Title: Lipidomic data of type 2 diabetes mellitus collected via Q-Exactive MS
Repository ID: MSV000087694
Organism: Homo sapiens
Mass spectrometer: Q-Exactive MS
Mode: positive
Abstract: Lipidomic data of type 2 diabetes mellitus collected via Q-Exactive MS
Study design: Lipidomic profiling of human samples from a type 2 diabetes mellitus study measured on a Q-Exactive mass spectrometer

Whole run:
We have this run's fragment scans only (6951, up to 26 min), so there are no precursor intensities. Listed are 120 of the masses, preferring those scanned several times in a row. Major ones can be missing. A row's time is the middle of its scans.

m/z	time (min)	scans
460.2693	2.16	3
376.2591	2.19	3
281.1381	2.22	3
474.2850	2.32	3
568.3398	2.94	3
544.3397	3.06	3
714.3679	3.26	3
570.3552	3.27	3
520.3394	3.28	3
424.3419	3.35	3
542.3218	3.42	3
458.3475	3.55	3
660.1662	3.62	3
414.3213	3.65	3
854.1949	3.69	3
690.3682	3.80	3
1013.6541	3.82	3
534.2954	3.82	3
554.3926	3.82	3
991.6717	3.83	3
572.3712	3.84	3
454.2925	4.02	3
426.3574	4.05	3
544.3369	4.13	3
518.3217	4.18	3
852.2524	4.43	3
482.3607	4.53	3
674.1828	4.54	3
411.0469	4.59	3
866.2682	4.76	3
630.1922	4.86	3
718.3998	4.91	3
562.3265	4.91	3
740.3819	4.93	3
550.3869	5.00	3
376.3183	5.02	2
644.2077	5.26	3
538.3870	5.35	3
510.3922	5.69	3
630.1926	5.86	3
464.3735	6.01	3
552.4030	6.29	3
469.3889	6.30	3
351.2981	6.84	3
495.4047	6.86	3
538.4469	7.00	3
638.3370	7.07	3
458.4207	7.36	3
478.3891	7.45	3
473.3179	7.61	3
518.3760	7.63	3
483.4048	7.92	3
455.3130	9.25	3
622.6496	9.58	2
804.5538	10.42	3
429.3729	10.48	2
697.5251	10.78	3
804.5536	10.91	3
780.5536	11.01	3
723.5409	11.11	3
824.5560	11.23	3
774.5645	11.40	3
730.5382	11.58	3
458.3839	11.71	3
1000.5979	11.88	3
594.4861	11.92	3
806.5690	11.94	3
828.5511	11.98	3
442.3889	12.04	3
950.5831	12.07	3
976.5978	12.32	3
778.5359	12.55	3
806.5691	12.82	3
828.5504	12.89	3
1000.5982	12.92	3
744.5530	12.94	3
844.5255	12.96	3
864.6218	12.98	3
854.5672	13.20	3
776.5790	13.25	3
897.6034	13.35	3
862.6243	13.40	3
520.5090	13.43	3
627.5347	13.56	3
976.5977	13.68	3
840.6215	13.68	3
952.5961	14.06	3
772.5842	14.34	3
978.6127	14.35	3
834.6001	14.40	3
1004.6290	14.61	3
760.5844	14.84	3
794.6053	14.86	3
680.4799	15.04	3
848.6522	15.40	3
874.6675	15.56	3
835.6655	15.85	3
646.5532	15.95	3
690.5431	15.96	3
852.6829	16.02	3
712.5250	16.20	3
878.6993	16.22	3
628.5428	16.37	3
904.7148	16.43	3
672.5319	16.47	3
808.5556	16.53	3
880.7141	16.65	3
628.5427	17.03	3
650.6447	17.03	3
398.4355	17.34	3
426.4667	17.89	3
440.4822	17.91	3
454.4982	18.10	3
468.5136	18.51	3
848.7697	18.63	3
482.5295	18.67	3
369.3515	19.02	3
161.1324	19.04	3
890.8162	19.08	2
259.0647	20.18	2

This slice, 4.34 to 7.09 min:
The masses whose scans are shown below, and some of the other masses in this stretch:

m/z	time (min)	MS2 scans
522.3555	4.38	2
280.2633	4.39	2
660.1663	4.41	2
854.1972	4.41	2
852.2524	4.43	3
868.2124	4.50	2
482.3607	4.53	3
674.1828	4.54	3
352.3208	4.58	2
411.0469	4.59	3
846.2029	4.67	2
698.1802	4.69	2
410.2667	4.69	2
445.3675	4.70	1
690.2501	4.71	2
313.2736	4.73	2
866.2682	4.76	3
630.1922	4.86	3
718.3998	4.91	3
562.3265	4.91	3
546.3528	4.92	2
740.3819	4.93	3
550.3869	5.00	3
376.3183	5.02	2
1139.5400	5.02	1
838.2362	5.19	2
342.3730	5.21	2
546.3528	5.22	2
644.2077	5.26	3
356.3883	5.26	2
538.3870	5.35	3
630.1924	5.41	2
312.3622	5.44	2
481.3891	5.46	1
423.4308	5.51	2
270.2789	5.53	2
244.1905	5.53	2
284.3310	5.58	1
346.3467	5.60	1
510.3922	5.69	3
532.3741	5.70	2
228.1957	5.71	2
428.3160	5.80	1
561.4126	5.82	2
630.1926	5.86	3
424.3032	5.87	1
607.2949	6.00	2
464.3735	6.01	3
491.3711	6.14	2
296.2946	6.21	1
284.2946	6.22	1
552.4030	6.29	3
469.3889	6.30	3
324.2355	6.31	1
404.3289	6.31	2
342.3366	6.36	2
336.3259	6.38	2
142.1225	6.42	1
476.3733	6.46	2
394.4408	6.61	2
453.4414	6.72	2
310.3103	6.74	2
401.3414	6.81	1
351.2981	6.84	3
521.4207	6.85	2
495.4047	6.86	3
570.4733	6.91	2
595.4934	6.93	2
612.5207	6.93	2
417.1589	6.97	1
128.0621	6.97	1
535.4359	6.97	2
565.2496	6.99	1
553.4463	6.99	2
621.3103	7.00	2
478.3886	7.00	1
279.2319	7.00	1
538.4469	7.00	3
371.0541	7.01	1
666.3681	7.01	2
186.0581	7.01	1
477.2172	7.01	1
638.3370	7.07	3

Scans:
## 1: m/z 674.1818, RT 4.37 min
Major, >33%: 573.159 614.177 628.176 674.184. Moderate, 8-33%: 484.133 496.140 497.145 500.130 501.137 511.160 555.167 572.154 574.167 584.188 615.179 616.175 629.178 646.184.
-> Not annotated.

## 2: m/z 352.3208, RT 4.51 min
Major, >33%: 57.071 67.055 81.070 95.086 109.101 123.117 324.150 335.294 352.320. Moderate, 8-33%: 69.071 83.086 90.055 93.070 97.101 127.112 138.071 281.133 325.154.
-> Ion formula C22H42NO2+; adduct and structure open. Estimated probability 1.00.
Annotated peaks:
57.071: C4H9+
67.055: C5H7+
69.071: C5H9+
81.070: C6H9+
83.086: C6H11+
90.055: C3H8NO2+
93.070: C7H9+
95.086: C7H11+
97.101: C7H13+
109.101: C8H13+
123.117: C9H15+
127.112: C8H15O+
352.320: C22H42NO2+ (precursor)

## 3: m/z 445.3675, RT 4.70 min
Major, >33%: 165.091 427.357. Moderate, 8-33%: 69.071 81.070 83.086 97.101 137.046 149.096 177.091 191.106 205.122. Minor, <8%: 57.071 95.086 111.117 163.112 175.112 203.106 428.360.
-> Ion formula C29H49O3+; adduct and structure open. Estimated probability 1.00. Likely class: Prenol lipids.
Annotated peaks:
57.071: C4H9+
69.071: C5H9+
81.070: C6H9+
83.086: C6H11+
95.086: C7H11+
97.101: C7H13+
111.117: C8H15+
149.096: C10H13O+
163.112: C11H15O+
165.091: C10H13O2+
175.112: C12H15O+
177.091: C11H13O2+
191.106: C12H15O2+
205.122: C13H17O2+
427.357: C29H47O2+ (loss of H2O)

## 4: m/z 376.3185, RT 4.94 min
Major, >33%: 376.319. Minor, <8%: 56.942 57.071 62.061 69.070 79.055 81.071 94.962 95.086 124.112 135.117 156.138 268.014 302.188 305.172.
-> Ion formula C22H43NNaO2+; adduct and structure open. This ion alone may not settle the call. Estimated probability 0.97.
Annotated peaks:
57.071: C4H9+
62.061: C2H8NO+
69.070: C5H9+
79.055: C6H7+
81.071: C6H9+
95.086: C7H11+
124.112: C8H14N+
135.117: C10H15+
156.138: C9H18NO+
376.319: C22H43NNaO2+ (precursor)

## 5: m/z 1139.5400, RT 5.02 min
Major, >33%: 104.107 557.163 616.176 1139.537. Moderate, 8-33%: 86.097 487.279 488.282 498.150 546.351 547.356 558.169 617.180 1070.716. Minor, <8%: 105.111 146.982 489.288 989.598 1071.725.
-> Low-mass fragments fit 104.107 C5H14NO+, 86.097 C5H12N+.

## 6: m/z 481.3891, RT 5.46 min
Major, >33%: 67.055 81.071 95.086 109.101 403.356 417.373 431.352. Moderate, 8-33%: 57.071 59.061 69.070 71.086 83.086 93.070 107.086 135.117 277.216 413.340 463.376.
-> Low-mass fragments fit 135.117 C10H15+, 109.101 C8H13+, 107.086 C8H11+, 95.086 C7H11+, 93.070 C7H9+, 83.086 C6H11+, 81.071 C6H9+, 71.086 C5H11+, 69.070 C5H9+, 67.055 C5H7+, 59.061 C2H7N2+.

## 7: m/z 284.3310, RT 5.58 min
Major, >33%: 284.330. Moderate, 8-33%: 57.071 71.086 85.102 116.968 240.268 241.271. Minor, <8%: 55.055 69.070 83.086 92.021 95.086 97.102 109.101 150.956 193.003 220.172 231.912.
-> Ion formula C19H42N+; adduct and structure open. May be an in-source fragment. Estimated probability 1.00.
Annotated peaks:
55.055: C4H7+
57.071: C4H9+
69.070: C5H9+
71.086: C5H11+
83.086: C6H11+
85.102: C6H13+
97.102: C7H13+
240.268: C16H34N+ (loss of C3H8)
284.330: C19H42N+ (precursor)

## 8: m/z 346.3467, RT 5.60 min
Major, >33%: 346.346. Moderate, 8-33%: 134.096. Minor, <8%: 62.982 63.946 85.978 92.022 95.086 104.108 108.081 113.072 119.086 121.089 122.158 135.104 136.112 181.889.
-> Ion formula C24H44N+; adduct and structure open. Estimated probability 0.99.
Annotated peaks:
95.086: C7H11+
108.081: C7H10N+
119.086: C9H11+
121.089: C8H11N+•
134.096: C9H12N+
136.112: C9H14N+
346.346: C24H44N+ (precursor)

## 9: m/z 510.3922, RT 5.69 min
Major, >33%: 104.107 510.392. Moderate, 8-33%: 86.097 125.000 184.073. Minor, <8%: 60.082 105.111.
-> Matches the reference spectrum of LPC O-18:0: C26H56NO6P, ion [M+H]+. (ether lysophosphatidylcholine).
Annotated peaks:
60.082: C3H10N+
86.097: C5H12N+
104.107: C5H14NO+
125.000: C2H6O4P+
184.073: C5H15NO4P+
510.392: C26H57NO6P+ (precursor)

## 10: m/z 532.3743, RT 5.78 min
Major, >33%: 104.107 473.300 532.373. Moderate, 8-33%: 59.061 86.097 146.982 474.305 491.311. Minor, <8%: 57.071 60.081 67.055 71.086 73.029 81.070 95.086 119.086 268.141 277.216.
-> Elutes with scan 9, and the two masses fit one molecule, C26H56NO6P, as [M+H]+ there and [M+Na]+ here. So this ion is probably C26H56NNaO6P+.
Annotated peaks:
60.081: C3H10N+
67.055: C5H7+
86.097: C5H12N+
95.086: C7H11+
104.107: C5H14NO+
146.982: C2H5NaO4P+
473.300: C23H47NaO6P+ (loss of C3H9N)
532.373: C26H56NNaO6P+ (precursor)

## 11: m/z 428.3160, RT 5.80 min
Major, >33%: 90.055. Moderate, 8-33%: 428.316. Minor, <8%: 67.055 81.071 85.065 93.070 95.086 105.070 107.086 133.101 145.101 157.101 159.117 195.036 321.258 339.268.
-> Ion formula C27H42NO3+; adduct and structure open. Estimated probability 0.99. Likely class: Steroids and steroid derivatives.
Structure candidates for C27H45NO5 [M+H-2H2O]+, most likely first:
Ala-HDCA, CC(NC(=O)CCC(C)C1CCC2C3CC(O)C4CC(O)CCC4(C)C3CCC12C)C(=O)O (in silico) (12%)
COC1CCC2(C)C(C1)CC(O)C1C2CCC2(C)C(C(C)CCC(=O)NCC(=O)O)CCC12 (10%)
COC1CC2CC(O)CCC2(C)C2CCC3(C)C(C(C)CCC(=O)NCC(=O)O)CCC3C12 (4%)
other (74%)
Annotated peaks:
81.071: C6H9+
85.065: C5H9O+
90.055: C3H8NO2+
428.316: C27H42NO3+ (precursor)

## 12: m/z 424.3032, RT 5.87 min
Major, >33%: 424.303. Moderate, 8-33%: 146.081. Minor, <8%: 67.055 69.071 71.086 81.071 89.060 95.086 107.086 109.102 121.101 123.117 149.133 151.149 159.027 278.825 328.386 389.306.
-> Low-mass fragments fit 149.133 C11H17+, 146.081 C6H12NO3+, 123.117 C9H15+, 121.101 C9H13+, 109.102 C8H13+, 107.086 C8H11+, 95.086 C7H11+, 89.060 C4H9O2+, 81.071 C6H9+, 71.086 C5H11+, 69.071 C5H9+.

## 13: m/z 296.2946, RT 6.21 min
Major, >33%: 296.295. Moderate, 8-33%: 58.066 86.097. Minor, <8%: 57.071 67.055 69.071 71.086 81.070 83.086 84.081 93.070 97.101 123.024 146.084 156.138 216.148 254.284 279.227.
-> Ion formula C19H38NO+; adduct and structure open. Estimated probability 0.96.
Annotated peaks:
57.071: C4H9+
58.066: C3H8N+
67.055: C5H7+
69.071: C5H9+
71.086: C5H11+
81.070: C6H9+
83.086: C6H11+
84.081: C5H10N+
86.097: C5H12N+
93.070: C7H9+
97.101: C7H13+
156.138: C9H18NO+
296.295: C19H38NO+ (precursor)

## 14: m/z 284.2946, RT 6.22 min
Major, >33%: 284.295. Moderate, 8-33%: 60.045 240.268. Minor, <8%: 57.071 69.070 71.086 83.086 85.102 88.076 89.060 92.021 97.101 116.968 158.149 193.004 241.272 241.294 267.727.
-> Ion C18H38NO+, likely [M+H]+ of C18H37NO; structure open. Estimated probability 0.95.
Structure candidates for C18H37NO [M+H]+, most likely first:
N-hexadecylacetamide, CCCCCCCCCCCCCCCCNC(C)=O (14%)
other (86%)
Annotated peaks:
57.071: C4H9+
60.045: C2H6NO+
69.070: C5H9+
71.086: C5H11+
83.086: C6H11+
85.102: C6H13+
97.101: C7H13+
240.268: C16H34N+ (loss of C2H4O)
284.295: C18H38NO+ (precursor)

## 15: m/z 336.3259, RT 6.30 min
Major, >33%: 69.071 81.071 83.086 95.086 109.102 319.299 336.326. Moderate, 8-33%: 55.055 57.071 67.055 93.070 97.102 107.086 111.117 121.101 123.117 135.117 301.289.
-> Ion C22H42NO+, likely [M+H]+ of C22H41NO; structure open. Estimated probability 0.93.
Annotated peaks:
55.055: C4H7+
57.071: C4H9+
67.055: C5H7+
69.071: C5H9+
81.071: C6H9+
83.086: C6H11+
93.070: C7H9+
95.086: C7H11+
97.102: C7H13+
107.086: C8H11+
109.102: C8H13+
111.117: C8H15+
121.101: C9H13+
123.117: C9H15+
135.117: C10H15+
301.289: C22H37+ (loss of H2O + NH3)
336.326: C22H42NO+ (precursor)

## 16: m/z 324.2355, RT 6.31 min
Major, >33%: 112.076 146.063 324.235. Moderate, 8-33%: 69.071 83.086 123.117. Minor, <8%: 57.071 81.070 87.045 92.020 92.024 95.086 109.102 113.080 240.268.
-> Ion formula probably C19H34NOS+. Estimated probability 0.51.
Annotated peaks:
69.071: C5H9+
83.086: C6H11+
95.086: C7H11+
109.102: C8H13+
112.076: C6H10NO+
123.117: C9H15+
146.063: C6H12NOS+
324.235: C19H34NOS+ (precursor)

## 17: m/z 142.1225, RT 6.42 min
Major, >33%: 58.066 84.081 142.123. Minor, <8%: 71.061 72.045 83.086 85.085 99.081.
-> Ion C8H16NO+, likely [M+H]+ of C8H15NO; structure open. Estimated probability 0.72.
Annotated peaks:
58.066: C3H8N+ (loss of C5H8O)
72.045: C3H6NO+ (loss of C5H10)
84.081: C5H10N+ (loss of C3H6O)
142.123: C8H16NO+ (precursor)

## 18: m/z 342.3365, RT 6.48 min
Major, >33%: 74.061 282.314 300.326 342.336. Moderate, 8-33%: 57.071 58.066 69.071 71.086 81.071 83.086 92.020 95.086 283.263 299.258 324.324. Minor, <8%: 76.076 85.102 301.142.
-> Ion formula C21H44NO2+; adduct and structure open. Estimated probability 0.99.
Annotated peaks:
57.071: C4H9+
58.066: C3H8N+
69.071: C5H9+
71.086: C5H11+
74.061: C3H8NO+
76.076: C3H10NO+
81.071: C6H9+
83.086: C6H11+
85.102: C6H13+
95.086: C7H11+
300.326: C19H42NO+ (loss of C2H2O)
342.336: C21H44NO2+ (precursor)

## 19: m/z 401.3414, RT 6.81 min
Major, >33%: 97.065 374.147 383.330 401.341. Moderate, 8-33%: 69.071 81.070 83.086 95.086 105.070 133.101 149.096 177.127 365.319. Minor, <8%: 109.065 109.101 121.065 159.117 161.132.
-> Ion C27H45O2+, likely [M+H]+ of C27H44O2; structure open. Estimated probability 0.90. Likely class: Steroids and steroid derivatives.
Structure candidates for C27H44O2 [M+H]+, most likely first:
7-alpha-hydroxy-4-cholesten-3-one, CC(C)CCCC(C)C1CCC2C3C(O)CC4=CC(=O)CCC4(C)C3CCC12C (24%)
CC(C)CCCC(C)C1CCC2C3CCC4=CC(=O)CC(O)C4(C)C3CCC12C (5%)
cholesta-5,7-dien-3beta,4beta-diol, CC(C)CCCC(C)C1CCC2C3=CC=C4C(O)C(O)CCC4(C)C3CCC21C (5%)
CC(C)CCCC(C)C1CCC2C3CCC4(O)C=CC(=O)CC4(C)C3CCC12C (4%)
other (62%)
Annotated peaks:
69.071: C5H9+
81.070: C6H9+
83.086: C6H11+
95.086: C7H11+
97.065: C6H9O+
105.070: C8H9+
109.065: C7H9O+
109.101: C8H13+
121.065: C8H9O+
133.101: C10H13+
149.096: C10H13O+
159.117: C12H15+
161.132: C12H17+
177.127: C12H17O+
401.341: C27H45O2+ (precursor)

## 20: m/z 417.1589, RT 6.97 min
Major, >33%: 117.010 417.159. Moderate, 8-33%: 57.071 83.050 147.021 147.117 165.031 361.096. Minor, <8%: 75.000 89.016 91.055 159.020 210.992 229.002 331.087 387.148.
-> Tentatively CC(C)(C)c1ccc(OP2OCC3(COP(O)OC3)CO2)c(C(C)(C)C)c1 or a related isomer (C19H30O6P2, [M+H]+). Estimated probability 0.51.
Structure candidates for C19H30O6P2 [M+H]+, most likely first:
CC(C)(C)c1ccc(OP2OCC3(COP(O)OC3)CO2)c(C(C)(C)C)c1 (42%)
CCCCOP1OCC2(CO1)COP(Oc1ccc(C(C)(C)C)cc1)OC2 (in silico) (3%)
other (55%)
Annotated peaks:
57.071: C4H9+
83.050: C5H7O+
147.021: C5H8O3P+
147.117: C11H15+
229.002: C5H11O6P2+
417.159: C19H31O6P2+ (precursor)

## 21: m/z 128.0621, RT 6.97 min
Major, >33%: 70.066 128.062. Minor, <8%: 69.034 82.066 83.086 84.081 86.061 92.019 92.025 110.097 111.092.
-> Not annotated.

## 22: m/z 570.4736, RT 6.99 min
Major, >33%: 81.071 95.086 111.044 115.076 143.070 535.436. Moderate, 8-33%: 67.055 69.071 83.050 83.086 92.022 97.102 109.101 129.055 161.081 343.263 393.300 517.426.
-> Candidate ion formulas, none certain: C33H64NO6+ 0.67. The first would be C33H60O6 as [M+NH4]+. If C33H64NO6+: assigned ions: 535.436 C33H59O5+, 517.426 C33H57O4+, 161.081 C7H13O4+, 143.070 C7H11O3+, 129.055 C6H9O3+, 115.076 C6H11O2+, 111.044 C6H7O2+, 109.101 C8H13+, 97.102 C7H13+, 95.086 C7H11+, 83.086 C6H11+, 83.050 C5H7O+, 81.071 C6H9+, 69.071 C5H9+, 67.055 C5H7+.

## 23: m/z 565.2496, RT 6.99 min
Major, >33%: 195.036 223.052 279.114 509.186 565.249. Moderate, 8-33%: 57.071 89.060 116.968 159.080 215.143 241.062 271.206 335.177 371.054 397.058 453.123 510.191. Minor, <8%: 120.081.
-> Low-mass fragments fit 120.081 C8H10N+, 89.060 C4H9O2+.

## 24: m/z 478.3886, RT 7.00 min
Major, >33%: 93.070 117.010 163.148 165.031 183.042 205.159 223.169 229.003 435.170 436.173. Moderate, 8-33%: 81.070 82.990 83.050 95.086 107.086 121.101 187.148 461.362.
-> Ion formula probably C29H52NO4+.

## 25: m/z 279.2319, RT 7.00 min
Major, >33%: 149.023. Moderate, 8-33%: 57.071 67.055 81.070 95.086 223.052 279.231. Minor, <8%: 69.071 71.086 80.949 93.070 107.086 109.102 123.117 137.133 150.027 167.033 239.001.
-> Ion formula C18H31O2+; adduct and structure open.

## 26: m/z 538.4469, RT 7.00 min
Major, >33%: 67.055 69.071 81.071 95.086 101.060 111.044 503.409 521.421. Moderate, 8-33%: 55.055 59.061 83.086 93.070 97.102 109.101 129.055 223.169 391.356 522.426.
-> Ion formula probably C32H60NO5+. This scan alone may not settle the call. Estimated probability 0.71.
Annotated peaks:
55.055: C4H7+
67.055: C5H7+
69.071: C5H9+
81.071: C6H9+
83.086: C6H11+
93.070: C7H9+
95.086: C7H11+
97.102: C7H13+
101.060: C5H9O2+
109.101: C8H13+
111.044: C6H7O2+
129.055: C6H9O3+
521.421: C32H57O5+ (loss of NH3)

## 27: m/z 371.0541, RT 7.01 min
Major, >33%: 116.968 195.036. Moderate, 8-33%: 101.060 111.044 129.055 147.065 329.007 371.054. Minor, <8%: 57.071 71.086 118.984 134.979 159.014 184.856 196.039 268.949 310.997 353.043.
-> Likely metal adduct ion. Estimated probability 0.78.

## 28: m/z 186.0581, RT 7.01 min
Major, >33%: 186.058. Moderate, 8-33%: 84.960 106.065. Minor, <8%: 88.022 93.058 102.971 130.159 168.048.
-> Ion formula probably C8H12NO2S+. Estimated probability 0.62.
Annotated peaks:
88.022: C3H6NS+ (loss of C5H6O2)
93.058: C6H7N+•
106.065: C7H8N+ (loss of CH4O2S)
168.048: C8H10NOS+ (loss of H2O)
186.058: C8H12NO2S+ (precursor)

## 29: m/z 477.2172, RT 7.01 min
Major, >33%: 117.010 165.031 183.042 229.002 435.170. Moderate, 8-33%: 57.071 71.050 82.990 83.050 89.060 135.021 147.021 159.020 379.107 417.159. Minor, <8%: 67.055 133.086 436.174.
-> Low-mass fragments fit 133.086 C6H13O3+, 89.060 C4H9O2+, 83.050 C5H7O+, 71.050 C4H7O+, 67.055 C5H7+.

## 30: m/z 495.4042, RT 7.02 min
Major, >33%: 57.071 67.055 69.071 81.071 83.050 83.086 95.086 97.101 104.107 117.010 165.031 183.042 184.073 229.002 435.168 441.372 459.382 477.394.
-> Low-mass fragments fit 104.107 C5H14NO+, 97.101 C7H13+, 95.086 C7H11+, 83.086 C6H11+, 83.050 C5H7O+, 81.071 C6H9+, 69.071 C5H9+, 67.055 C5H7+.

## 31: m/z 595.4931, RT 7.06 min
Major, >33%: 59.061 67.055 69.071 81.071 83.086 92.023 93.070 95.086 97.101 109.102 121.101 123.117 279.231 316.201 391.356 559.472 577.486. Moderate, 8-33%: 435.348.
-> Ion formula probably C36H67O6+.
Annotated peaks:
67.055: C5H7+
69.071: C5H9+
81.071: C6H9+
83.086: C6H11+
93.070: C7H9+
95.086: C7H11+
97.101: C7H13+
109.102: C8H13+
121.101: C9H13+
123.117: C9H15+
435.348: C27H47O4+
577.486: C36H65O5+ (loss of H2O)

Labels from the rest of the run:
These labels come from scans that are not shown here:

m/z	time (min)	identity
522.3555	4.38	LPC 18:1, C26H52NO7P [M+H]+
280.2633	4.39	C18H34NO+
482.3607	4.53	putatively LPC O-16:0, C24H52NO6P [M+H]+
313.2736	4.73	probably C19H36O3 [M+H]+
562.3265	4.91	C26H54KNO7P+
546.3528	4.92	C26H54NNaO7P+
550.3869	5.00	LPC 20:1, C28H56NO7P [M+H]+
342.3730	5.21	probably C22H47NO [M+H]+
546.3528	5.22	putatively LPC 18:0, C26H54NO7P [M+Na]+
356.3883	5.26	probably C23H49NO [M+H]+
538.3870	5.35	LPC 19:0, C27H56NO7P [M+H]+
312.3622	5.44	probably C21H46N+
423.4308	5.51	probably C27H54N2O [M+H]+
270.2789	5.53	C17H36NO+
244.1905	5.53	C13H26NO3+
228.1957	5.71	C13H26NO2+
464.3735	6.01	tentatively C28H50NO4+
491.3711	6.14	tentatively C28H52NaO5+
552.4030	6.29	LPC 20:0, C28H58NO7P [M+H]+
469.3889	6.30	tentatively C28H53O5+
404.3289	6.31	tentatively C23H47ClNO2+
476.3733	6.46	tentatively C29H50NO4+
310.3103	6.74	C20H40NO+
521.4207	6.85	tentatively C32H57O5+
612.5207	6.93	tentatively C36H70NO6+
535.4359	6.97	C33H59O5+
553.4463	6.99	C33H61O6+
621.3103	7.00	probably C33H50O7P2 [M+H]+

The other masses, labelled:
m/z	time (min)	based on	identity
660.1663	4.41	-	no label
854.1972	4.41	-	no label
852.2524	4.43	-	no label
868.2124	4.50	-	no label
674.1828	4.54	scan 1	no label
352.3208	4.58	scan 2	C22H42NO2+
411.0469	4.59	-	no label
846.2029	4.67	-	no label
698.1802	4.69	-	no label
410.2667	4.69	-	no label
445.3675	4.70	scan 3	C29H49O3+
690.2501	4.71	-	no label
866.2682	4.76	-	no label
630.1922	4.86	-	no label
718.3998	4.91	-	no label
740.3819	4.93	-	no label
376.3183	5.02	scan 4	probably C22H43NNaO2+
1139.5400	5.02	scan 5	no label
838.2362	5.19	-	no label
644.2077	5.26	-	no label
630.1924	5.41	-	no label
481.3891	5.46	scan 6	no label
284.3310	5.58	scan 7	C19H42N+
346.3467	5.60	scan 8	C24H44N+
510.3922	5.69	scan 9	putatively LPC O-18:0, C26H56NO6P [M+H]+
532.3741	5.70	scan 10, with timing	probably [M+Na]+ of the molecule that gives 510.3922 (putatively LPC O-18:0)
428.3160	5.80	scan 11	C27H42NO3+
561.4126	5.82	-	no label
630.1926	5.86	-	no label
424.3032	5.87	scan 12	no label
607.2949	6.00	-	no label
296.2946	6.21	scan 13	C19H38NO+
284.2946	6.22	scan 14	probably C18H37NO [M+H]+
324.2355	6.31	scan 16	tentatively C19H34NOS+
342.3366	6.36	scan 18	C21H44NO2+
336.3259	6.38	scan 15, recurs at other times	probably C22H41NO [M+H]+ (perhaps background, or a peak's tail)
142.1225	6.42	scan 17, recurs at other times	probably C8H15NO [M+H]+ (perhaps background, or a peak's tail)
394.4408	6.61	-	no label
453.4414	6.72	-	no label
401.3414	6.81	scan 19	probably C27H44O2 [M+H]+
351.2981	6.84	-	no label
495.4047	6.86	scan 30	no label
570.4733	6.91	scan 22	no label
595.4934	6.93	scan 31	tentatively C36H67O6+
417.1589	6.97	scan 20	tentatively CC(C)(C)c1ccc(OP2OCC3(COP(O)OC3)CO2)c(C(C)(C)C)c1 or an isomer, C19H30O6P2 [M+H]+, usually a lab contaminant
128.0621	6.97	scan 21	no label
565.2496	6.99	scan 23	no label
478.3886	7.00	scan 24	tentatively C29H52NO4+
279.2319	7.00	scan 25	probably C18H31O2+
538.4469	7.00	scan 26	tentatively C32H60NO5+
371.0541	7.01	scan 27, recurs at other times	probably a metal adduct ion (perhaps background, or a peak's tail)
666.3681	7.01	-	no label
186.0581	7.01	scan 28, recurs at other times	tentatively C8H12NO2S+ (perhaps background, or a peak's tail)
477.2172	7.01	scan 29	no label
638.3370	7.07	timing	probably [M+NH4]+ of the molecule that gives 621.3103 (C33H50O7P2)

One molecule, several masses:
- At 5.69 min, 2 masses probably come from one molecule, putatively LPC O-18:0 (C26H56NO6P): 510.3922 [M+H]+ and 532.3741 [M+Na]+.
- At 7.00 min, 2 masses probably come from one molecule, C33H50O7P2: 621.3103 [M+H]+ and 638.3370 [M+NH4]+.